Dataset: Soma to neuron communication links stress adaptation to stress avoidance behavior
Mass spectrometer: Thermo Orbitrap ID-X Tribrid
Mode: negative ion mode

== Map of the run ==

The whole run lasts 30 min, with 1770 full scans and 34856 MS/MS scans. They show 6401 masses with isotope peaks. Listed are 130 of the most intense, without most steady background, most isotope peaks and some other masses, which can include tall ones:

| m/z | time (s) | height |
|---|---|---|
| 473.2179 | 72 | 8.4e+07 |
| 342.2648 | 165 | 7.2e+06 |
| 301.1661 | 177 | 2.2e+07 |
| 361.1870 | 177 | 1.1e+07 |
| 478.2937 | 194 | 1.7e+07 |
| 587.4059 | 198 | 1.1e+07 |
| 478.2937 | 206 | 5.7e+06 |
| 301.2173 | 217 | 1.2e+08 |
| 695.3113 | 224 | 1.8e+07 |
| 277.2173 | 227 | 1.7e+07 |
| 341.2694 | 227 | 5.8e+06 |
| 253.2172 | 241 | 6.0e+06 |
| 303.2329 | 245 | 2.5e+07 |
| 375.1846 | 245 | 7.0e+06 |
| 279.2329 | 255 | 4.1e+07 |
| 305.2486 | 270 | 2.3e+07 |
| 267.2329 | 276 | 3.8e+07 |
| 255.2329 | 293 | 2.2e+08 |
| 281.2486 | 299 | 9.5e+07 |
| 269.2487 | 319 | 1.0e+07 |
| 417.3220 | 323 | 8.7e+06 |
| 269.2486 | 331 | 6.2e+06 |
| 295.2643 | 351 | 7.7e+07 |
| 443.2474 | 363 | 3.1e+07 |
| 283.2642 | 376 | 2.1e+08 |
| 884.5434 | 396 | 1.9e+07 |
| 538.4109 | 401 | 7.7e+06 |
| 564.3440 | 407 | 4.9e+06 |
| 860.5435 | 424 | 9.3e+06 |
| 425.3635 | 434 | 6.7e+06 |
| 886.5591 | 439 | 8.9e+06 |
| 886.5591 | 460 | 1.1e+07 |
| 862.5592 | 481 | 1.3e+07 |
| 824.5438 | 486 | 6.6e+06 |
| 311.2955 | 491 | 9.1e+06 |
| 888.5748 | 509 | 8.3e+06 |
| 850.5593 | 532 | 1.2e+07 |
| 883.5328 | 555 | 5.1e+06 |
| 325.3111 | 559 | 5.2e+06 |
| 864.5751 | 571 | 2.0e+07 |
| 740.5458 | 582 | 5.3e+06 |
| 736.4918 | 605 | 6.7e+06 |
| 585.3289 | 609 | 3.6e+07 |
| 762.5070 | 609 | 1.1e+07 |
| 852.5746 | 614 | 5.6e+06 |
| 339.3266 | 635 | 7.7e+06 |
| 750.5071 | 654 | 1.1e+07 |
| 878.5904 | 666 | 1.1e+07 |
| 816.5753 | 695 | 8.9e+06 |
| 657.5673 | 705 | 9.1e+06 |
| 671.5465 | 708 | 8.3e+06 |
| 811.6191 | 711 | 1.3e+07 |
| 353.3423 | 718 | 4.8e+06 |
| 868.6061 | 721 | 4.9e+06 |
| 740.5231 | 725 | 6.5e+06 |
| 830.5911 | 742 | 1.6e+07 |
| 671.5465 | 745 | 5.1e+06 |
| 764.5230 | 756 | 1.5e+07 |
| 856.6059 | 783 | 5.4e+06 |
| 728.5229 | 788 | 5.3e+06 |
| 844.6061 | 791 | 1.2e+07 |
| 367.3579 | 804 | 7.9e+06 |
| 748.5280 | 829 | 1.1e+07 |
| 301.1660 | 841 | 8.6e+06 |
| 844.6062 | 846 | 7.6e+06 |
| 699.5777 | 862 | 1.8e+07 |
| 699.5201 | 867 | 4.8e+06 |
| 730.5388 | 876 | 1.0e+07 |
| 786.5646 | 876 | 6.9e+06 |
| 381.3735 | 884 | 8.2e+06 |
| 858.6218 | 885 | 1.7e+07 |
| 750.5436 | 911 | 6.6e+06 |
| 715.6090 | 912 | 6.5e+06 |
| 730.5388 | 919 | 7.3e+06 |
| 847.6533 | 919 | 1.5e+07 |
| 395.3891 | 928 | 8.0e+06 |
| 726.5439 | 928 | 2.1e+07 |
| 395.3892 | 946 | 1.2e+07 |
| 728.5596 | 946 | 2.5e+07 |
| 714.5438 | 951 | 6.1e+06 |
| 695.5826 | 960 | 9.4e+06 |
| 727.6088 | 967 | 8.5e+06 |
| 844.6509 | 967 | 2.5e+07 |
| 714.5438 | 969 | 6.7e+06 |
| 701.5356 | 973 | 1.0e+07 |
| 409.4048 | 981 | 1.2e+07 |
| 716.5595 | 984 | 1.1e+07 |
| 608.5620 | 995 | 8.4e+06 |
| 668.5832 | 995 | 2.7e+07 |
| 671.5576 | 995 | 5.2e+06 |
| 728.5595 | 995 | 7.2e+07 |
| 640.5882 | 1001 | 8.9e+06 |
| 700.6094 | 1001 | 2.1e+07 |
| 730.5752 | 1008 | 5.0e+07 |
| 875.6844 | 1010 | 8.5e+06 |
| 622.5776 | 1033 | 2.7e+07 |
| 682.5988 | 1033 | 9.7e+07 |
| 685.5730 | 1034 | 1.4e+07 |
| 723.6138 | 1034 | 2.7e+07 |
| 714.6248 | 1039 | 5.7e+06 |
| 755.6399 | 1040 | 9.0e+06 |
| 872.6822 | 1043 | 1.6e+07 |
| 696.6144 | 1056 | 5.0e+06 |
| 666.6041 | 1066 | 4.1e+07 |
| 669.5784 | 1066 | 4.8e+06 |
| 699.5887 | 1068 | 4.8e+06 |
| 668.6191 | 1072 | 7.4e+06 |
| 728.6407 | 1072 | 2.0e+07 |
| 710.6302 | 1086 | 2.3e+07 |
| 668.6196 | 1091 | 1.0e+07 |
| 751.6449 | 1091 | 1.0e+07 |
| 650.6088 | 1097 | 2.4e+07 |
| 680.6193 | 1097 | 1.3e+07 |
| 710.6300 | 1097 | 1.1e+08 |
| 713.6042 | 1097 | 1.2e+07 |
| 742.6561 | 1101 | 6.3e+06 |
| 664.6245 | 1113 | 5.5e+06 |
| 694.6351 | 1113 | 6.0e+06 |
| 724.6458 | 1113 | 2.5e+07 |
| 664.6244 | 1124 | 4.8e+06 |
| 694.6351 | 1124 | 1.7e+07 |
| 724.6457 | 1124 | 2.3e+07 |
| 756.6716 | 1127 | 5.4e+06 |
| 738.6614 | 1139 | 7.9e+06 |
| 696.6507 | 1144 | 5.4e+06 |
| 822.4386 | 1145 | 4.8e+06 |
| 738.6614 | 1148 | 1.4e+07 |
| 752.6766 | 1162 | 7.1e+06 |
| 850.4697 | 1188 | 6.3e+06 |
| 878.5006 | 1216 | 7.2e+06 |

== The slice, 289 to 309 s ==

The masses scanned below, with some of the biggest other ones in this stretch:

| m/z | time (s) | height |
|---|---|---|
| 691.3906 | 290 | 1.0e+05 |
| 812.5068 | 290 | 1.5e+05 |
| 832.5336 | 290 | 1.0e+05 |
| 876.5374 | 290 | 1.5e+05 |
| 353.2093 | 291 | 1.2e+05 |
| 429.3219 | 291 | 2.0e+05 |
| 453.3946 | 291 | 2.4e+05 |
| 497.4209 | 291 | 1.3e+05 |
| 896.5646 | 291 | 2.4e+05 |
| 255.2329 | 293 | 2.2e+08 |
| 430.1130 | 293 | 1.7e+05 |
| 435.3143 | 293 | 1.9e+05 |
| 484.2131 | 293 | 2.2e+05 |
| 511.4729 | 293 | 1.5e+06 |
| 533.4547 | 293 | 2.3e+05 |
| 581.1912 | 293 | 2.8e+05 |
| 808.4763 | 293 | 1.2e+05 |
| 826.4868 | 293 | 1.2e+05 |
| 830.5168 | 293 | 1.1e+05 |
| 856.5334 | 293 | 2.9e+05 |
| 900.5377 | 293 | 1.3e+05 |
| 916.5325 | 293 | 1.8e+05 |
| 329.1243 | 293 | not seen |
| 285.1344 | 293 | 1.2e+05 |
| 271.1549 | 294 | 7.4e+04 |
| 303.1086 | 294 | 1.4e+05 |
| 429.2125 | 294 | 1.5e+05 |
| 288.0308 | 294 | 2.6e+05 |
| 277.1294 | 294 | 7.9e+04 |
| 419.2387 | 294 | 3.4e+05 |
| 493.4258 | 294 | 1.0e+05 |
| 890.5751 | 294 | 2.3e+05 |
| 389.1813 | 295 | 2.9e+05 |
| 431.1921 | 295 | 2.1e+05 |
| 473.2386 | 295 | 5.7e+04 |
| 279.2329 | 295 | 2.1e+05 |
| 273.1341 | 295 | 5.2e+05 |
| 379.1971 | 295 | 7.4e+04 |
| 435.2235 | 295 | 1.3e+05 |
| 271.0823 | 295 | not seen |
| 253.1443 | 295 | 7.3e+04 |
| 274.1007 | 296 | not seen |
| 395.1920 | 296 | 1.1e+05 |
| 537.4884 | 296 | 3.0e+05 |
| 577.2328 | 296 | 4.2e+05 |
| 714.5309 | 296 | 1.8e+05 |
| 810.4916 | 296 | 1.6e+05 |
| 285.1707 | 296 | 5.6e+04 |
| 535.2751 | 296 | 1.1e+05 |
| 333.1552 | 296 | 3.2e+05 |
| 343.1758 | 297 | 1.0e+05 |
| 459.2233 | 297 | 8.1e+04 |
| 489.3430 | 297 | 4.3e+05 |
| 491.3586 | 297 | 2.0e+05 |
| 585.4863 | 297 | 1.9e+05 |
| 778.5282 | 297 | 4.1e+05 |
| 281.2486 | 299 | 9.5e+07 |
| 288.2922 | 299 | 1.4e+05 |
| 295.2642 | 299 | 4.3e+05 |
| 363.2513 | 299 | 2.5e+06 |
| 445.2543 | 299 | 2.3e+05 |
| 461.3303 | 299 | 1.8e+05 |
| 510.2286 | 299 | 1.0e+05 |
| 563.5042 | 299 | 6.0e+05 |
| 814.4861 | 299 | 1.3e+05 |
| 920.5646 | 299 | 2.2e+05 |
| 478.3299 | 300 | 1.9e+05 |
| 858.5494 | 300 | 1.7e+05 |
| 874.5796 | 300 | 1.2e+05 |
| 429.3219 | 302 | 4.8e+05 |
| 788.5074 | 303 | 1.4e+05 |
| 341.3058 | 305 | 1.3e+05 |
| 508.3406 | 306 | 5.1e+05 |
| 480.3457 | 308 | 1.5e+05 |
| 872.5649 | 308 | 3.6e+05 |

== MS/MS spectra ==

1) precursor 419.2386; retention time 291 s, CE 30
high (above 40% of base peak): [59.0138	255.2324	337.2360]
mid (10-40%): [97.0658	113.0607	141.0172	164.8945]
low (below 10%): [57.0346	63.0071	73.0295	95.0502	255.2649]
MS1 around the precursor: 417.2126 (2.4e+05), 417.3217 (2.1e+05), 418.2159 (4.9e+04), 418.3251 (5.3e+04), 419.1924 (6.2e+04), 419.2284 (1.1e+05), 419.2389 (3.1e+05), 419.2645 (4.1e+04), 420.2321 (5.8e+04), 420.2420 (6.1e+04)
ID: No formula scored well. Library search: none.

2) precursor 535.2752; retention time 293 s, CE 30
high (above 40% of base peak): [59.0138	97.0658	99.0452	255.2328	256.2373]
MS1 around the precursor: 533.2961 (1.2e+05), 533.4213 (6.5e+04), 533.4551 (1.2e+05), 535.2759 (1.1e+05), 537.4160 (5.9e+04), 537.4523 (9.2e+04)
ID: Best ion formula, uncertain: C25H43O12-. This ion alone may not settle the call.
Peaks: 255.2328 C16H31O2-; 99.0452 C5H7O2-; 97.0658 C6H9O-; 59.0138 C2H3O2-

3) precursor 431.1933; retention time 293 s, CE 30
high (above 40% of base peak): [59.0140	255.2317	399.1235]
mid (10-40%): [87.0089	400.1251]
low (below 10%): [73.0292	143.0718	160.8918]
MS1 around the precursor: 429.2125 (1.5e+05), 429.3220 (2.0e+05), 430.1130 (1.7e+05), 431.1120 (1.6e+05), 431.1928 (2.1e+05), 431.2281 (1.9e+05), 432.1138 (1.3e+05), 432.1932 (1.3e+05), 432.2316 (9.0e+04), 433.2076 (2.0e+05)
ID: No formula scored well. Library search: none. The spectrum may be mixed.

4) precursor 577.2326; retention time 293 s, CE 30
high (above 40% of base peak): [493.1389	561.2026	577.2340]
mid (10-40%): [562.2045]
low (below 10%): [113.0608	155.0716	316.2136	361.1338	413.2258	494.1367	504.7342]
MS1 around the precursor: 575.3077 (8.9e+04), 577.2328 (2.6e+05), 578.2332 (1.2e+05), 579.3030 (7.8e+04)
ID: No formula scored well. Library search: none.

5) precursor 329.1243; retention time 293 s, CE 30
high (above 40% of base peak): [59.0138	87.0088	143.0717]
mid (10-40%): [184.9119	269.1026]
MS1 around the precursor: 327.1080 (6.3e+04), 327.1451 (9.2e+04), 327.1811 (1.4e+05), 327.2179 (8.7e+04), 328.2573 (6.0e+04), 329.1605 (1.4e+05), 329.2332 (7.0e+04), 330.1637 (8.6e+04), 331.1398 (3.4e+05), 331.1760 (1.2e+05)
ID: The ion is C15H21O8-. A better scan would help confirm this.
Peaks: 269.1026 C13H17O6- (loss of C2H4O2); 143.0717 C7H11O3- (loss of C8H10O5); 87.0088 C3H3O3-; 59.0138 C2H3O2-

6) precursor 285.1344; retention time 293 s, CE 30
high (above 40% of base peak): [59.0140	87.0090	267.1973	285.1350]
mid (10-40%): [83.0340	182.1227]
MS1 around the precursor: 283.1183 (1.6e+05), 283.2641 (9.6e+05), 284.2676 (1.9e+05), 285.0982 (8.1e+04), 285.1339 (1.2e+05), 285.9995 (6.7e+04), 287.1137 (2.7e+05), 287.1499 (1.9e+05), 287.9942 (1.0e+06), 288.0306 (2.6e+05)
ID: Best ion formula, uncertain: C14H21O6-.
Peaks: 285.1350 C14H21O6- precursor; 87.0090 C3H3O3- (loss of C11H18O3); 59.0140 C2H3O2-
Candidates for C14H22O6 [M-H]-, with the chance of each: 2-(3,7-dimethylocta-2,6-dienoxy)-3-hydroxybutanedioic acid, CC(C)=CCCC(C)=CCOC(C(=O)O)C(O)C(=O)O 0.13; not listed 0.87

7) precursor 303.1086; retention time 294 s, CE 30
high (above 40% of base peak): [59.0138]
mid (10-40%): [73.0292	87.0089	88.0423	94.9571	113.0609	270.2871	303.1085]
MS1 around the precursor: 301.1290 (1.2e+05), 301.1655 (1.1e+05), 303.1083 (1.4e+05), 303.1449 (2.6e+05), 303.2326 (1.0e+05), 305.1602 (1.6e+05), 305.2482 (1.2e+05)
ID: The ion is C13H19O8-. A better scan would help confirm this. The spectrum may be mixed.
Peaks: 303.1085 C13H19O8- precursor; 113.0609 C6H9O2- (loss of C7H10O6); 87.0089 C3H3O3-; 73.0292 C3H5O2-; 59.0138 C2H3O2-

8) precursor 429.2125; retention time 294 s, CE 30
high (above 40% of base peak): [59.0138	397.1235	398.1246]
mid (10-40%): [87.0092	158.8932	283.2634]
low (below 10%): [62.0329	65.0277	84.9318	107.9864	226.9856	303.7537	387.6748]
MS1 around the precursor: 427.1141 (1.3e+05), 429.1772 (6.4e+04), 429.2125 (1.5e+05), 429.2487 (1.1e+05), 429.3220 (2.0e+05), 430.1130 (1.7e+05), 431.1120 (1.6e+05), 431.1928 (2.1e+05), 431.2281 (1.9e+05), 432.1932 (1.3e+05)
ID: Best ion formula, uncertain: C21H33O9-. A better scan would help confirm this. Much of the strong signal is not assigned to this ion. The spectrum may be mixed.

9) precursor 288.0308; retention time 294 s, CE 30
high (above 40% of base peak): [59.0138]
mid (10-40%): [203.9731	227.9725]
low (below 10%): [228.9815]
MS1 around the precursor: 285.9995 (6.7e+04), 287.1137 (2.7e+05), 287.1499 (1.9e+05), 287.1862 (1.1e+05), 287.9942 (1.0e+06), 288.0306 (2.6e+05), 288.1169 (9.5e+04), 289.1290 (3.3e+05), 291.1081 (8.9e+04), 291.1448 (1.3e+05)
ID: Formula candidates: C11H12Cl2N3O2-, score 0.85. Top candidate: [M-H]- of C11H13Cl2N3O2. If C11H12Cl2N3O2-: assigned product ions: 203.9731 C6H4Cl2N3O-, 59.0138 C2H3O2-. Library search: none. The spectrum may be mixed.

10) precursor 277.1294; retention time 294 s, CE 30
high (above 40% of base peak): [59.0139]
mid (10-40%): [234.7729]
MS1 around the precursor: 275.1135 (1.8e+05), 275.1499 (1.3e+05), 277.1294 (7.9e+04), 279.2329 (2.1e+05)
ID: The ion is C12H21O7-. A better scan would help confirm this.
Peaks: 59.0139 C2H3O2-

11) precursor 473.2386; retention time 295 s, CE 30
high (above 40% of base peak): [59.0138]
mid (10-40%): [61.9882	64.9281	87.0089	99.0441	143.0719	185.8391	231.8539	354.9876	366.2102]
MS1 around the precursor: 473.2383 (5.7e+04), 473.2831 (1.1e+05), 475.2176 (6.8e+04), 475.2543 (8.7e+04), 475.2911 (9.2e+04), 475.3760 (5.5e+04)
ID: Best ion formula, uncertain: C23H37O10-. A better scan would help confirm this. The spectrum may be mixed.
Peaks: 143.0719 C7H11O3-; 87.0089 C3H3O3-; 59.0138 C2H3O2-

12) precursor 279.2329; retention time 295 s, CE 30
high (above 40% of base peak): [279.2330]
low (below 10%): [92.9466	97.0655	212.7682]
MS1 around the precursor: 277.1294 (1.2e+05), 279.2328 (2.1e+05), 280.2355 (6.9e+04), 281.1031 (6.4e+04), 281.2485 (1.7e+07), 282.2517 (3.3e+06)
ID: Best ion formula, uncertain: C18H31O2-.

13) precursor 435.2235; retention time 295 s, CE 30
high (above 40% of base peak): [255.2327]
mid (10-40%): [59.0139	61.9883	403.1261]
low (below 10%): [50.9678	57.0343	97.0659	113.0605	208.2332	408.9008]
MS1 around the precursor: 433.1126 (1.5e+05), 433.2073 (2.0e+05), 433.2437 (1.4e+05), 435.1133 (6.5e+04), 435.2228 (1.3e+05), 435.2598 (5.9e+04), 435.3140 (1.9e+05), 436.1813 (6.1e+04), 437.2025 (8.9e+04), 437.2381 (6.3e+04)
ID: Best ion formula, uncertain: C20H35O10-. This ion alone may not settle the call. The spectrum may be mixed.
Peaks: 255.2327 C16H31O2- (loss of C4H4O8); 113.0605 C6H9O2-; 97.0659 C6H9O-; 59.0139 C2H3O2-; 57.0343 C3H5O-

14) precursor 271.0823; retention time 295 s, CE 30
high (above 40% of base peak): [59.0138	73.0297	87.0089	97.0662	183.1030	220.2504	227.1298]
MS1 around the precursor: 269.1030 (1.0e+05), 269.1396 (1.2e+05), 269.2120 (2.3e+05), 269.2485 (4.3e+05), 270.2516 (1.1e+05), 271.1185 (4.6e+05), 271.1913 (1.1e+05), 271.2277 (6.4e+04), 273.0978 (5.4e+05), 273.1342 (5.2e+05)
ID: Best ion formula, uncertain: C12H15O7-. A better scan would help confirm this.
Peaks: 183.1030 C10H15O3- (loss of C2O4); 97.0662 C6H9O- (loss of C6H6O6); 87.0089 C3H3O3- (loss of C9H12O4); 73.0297 C3H5O2- (loss of C9H10O5); 59.0138 C2H3O2-

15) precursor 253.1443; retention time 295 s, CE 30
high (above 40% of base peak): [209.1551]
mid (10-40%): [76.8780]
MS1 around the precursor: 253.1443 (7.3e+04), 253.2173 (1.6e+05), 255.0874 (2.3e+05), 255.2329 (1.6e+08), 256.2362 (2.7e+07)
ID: C14H21O4-; most likely C14H22O4 as [M-H]-. No structure assigned. The spectrum may be mixed.
Peaks: 209.1551 C13H21O2- (loss of CO2)

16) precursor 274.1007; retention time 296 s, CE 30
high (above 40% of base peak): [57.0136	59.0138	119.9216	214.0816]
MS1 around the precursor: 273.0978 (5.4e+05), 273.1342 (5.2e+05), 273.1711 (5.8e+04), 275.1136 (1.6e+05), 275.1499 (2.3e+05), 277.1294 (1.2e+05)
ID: Best ion formula, uncertain: C12H17O7-. The selected precursor is its M+1 isotope peak.

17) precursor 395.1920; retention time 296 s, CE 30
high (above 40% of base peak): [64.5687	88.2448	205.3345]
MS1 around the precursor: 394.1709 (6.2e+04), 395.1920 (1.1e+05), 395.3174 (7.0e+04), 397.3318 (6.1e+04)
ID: Best ion formula, uncertain: C17H31O10-. This ion alone may not settle the call. Much of the strong signal is not assigned to this ion.

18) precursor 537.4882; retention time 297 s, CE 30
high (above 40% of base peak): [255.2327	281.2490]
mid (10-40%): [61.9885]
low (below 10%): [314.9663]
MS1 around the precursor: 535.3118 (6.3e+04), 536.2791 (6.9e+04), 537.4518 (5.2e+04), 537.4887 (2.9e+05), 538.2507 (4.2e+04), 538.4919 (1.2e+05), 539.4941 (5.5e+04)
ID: The ion is C34H65O4-. Likely class: Fatty Acyls.
Peaks: 281.2490 C18H33O2-; 255.2327 C16H31O2-

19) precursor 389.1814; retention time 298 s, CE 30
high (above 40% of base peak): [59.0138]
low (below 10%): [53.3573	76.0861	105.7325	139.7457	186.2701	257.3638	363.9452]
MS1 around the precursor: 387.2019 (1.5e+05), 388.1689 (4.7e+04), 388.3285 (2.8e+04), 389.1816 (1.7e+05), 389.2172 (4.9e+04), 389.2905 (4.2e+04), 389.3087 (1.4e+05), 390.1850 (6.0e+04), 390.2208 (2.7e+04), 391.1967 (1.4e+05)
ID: Best ion formula, uncertain: C18H29O9-. The spectrum may be mixed.
Peaks: 59.0138 C2H3O2-

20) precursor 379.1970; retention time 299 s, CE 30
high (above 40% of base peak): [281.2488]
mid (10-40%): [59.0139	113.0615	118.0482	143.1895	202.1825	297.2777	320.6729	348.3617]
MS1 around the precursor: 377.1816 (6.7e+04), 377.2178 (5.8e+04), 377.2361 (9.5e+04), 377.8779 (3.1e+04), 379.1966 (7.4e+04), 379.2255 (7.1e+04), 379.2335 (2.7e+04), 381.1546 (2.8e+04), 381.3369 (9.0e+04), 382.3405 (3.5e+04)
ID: Best ion formula, uncertain: C17H31O9-. A better scan would help confirm this. Much of the strong signal is not assigned to this ion. The spectrum may be mixed.

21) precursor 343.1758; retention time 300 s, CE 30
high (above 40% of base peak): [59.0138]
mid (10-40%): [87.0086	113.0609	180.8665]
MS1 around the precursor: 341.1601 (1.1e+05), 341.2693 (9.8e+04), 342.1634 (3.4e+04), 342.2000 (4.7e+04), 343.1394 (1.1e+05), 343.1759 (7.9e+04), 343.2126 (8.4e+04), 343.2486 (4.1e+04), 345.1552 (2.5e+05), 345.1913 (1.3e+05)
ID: The ion is C17H27O7-.
Peaks: 113.0609 C6H9O2-; 87.0086 C3H3O3-; 59.0138 C2H3O2-

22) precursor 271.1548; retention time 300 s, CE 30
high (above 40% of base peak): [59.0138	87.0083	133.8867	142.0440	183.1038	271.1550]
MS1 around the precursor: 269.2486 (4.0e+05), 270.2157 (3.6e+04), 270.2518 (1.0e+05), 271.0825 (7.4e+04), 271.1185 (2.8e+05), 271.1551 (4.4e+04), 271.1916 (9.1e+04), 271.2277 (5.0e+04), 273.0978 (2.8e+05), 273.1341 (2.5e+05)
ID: Best ion formula, uncertain: C14H23O5-. The spectrum may be mixed.

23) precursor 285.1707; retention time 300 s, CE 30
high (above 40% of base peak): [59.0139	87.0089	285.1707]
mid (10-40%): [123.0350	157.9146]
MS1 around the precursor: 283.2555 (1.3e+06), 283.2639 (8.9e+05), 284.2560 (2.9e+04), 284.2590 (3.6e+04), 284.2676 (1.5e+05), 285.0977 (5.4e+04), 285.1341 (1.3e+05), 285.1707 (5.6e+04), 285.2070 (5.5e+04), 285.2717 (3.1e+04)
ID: Best ion formula, uncertain: C15H25O5-. The spectrum may be mixed.
Peaks: 285.1707 C15H25O5- precursor; 87.0089 C3H3O3- (loss of C12H22O2); 59.0139 C2H3O2-

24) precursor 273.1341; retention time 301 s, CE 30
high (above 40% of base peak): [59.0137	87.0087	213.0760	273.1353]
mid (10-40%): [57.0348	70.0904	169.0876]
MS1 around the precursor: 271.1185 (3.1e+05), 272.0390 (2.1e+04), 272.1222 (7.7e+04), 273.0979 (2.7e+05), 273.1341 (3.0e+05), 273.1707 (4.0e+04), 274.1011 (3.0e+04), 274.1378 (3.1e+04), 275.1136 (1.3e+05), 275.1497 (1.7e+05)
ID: The ion is C13H21O6-.
Peaks: 273.1353 C13H21O6- precursor; 213.0760 C10H13O5- (loss of C3H8O); 169.0876 C9H13O3- (loss of C4H8O3); 87.0087 C3H3O3- (loss of C10H18O3); 59.0137 C2H3O2-; 57.0348 C3H5O-

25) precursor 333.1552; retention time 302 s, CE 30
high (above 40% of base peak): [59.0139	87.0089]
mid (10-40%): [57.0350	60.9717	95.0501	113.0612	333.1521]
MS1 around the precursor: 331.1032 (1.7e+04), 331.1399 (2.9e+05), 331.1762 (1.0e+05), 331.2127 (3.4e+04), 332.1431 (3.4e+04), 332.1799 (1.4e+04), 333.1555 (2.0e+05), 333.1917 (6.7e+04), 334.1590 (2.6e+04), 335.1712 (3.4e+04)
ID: The ion is C15H25O8-.
Peaks: 333.1521 C15H25O8- precursor; 113.0612 C6H9O2-; 95.0501 C6H7O-; 87.0089 C3H3O3-; 59.0139 C2H3O2-; 57.0350 C3H5O-

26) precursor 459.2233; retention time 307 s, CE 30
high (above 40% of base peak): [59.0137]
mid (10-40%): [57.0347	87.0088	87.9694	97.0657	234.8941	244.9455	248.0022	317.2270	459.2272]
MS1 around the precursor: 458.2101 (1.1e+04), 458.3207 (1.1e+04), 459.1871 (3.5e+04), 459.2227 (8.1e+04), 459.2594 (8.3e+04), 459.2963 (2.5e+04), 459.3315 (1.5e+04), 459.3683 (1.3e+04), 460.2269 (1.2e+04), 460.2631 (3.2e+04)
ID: Best ion formula, uncertain: C22H35O10-. A better scan would help confirm this. The spectrum may be mixed.
Peaks: 459.2272 C22H35O10- precursor; 97.0657 C6H9O-; 87.0088 C3H3O3-; 59.0137 C2H3O2-; 57.0347 C3H5O-

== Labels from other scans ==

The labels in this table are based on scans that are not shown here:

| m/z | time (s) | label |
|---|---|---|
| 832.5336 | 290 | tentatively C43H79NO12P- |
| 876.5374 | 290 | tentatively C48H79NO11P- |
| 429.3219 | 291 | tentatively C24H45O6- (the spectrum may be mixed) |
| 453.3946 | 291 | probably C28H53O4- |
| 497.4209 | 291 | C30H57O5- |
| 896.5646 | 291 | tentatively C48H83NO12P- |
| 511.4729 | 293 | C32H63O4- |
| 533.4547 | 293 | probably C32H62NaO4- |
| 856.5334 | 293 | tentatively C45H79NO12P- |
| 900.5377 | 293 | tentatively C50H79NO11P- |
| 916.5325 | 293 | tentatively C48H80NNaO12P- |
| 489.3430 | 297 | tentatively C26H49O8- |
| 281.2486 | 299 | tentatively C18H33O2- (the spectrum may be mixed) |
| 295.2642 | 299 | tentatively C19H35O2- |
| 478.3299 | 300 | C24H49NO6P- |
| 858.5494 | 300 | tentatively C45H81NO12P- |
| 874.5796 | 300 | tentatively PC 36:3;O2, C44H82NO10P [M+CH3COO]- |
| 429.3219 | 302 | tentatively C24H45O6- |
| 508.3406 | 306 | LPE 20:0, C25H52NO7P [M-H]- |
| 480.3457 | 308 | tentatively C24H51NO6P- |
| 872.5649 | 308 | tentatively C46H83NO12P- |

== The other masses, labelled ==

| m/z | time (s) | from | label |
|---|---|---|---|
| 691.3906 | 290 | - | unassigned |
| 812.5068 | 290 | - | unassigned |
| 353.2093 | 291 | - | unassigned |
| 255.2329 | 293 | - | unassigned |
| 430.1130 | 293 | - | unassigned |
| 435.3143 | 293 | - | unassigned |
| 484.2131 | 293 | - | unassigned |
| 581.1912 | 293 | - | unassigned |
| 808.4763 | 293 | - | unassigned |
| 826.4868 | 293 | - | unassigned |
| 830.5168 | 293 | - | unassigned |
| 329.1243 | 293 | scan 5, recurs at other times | probably C15H21O8- (not in the survey scan, so doubtful) (perhaps background, or a peak's tail) |
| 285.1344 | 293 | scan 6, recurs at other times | tentatively C14H21O6- (perhaps background, or a peak's tail) |
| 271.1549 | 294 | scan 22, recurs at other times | tentatively C14H23O5- (the spectrum may be mixed) (perhaps background, or a peak's tail) |
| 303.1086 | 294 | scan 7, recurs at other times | probably C13H19O8- (the spectrum may be mixed) (perhaps background, or a peak's tail) |
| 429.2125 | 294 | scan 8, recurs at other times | tentatively C21H33O9- (the spectrum may be mixed) (perhaps background, or a peak's tail) |
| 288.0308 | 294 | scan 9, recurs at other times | unassigned (perhaps background, or a peak's tail) |
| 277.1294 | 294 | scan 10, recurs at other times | probably C12H21O7- (perhaps background, or a peak's tail) |
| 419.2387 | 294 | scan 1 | unassigned |
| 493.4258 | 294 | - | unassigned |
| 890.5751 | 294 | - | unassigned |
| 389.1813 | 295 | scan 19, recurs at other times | tentatively C18H29O9- (the spectrum may be mixed) (perhaps background, or a peak's tail) |
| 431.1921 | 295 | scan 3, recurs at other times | unassigned (perhaps background, or a peak's tail) |
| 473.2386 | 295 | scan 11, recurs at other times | tentatively C23H37O10- (the spectrum may be mixed) (perhaps background, or a peak's tail) |
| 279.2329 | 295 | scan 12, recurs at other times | tentatively C18H31O2- (perhaps background, or a peak's tail) |
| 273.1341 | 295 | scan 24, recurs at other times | C13H21O6- (perhaps background, or a peak's tail) |
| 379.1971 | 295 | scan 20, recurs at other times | tentatively C17H31O9- (the spectrum may be mixed) (perhaps background, or a peak's tail) |
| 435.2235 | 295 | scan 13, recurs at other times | tentatively C20H35O10- (the spectrum may be mixed) (perhaps background, or a peak's tail) |
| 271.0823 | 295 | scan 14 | tentatively C12H15O7- (not in the survey scan, so doubtful) |
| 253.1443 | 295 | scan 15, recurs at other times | probably C14H22O4 [M-H]- (the spectrum may be mixed) (perhaps background, or a peak's tail) |
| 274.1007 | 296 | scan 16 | perhaps an isotope peak of C12H17O7- (not in the survey scan, so doubtful) |
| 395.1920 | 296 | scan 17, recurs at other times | tentatively C17H31O10- (the spectrum may be mixed) (perhaps background, or a peak's tail) |
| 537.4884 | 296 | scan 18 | C34H65O4- |
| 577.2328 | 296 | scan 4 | unassigned |
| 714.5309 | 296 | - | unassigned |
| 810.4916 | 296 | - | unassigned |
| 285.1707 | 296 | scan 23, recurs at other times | tentatively C15H25O5- (the spectrum may be mixed) (perhaps background, or a peak's tail) |
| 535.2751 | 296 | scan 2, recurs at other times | tentatively C25H43O12- (perhaps background, or a peak's tail) |
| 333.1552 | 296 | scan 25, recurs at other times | C15H25O8- (perhaps background, or a peak's tail) |
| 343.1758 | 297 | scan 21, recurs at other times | C17H27O7- (perhaps background, or a peak's tail) |
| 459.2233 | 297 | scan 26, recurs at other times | tentatively C22H35O10- (the spectrum may be mixed) (perhaps background, or a peak's tail) |
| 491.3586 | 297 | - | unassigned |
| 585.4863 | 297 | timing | probably [2M+Na-2H]- of the molecule that gives 281.2486 (tentatively C18H34O2) |
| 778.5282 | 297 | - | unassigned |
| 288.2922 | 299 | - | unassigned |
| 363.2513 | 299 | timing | probably [M-H+CH3COONa]- of the molecule that gives 281.2486 (tentatively C18H34O2) |
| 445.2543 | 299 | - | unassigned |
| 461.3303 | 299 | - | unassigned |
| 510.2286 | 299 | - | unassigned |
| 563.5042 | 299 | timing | probably [2M-H]- of the molecule that gives 281.2486 (tentatively C18H34O2) |
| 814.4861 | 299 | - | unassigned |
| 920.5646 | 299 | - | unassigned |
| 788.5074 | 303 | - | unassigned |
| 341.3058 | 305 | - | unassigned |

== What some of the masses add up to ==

- At 299 s, 4 masses probably come from one molecule, C18H34O2: 281.2486 [M-H]-, 363.2513 [M-H+CH3COONa]-, 563.5042 [2M-H]- and 585.4863 [2M+Na-2H]-.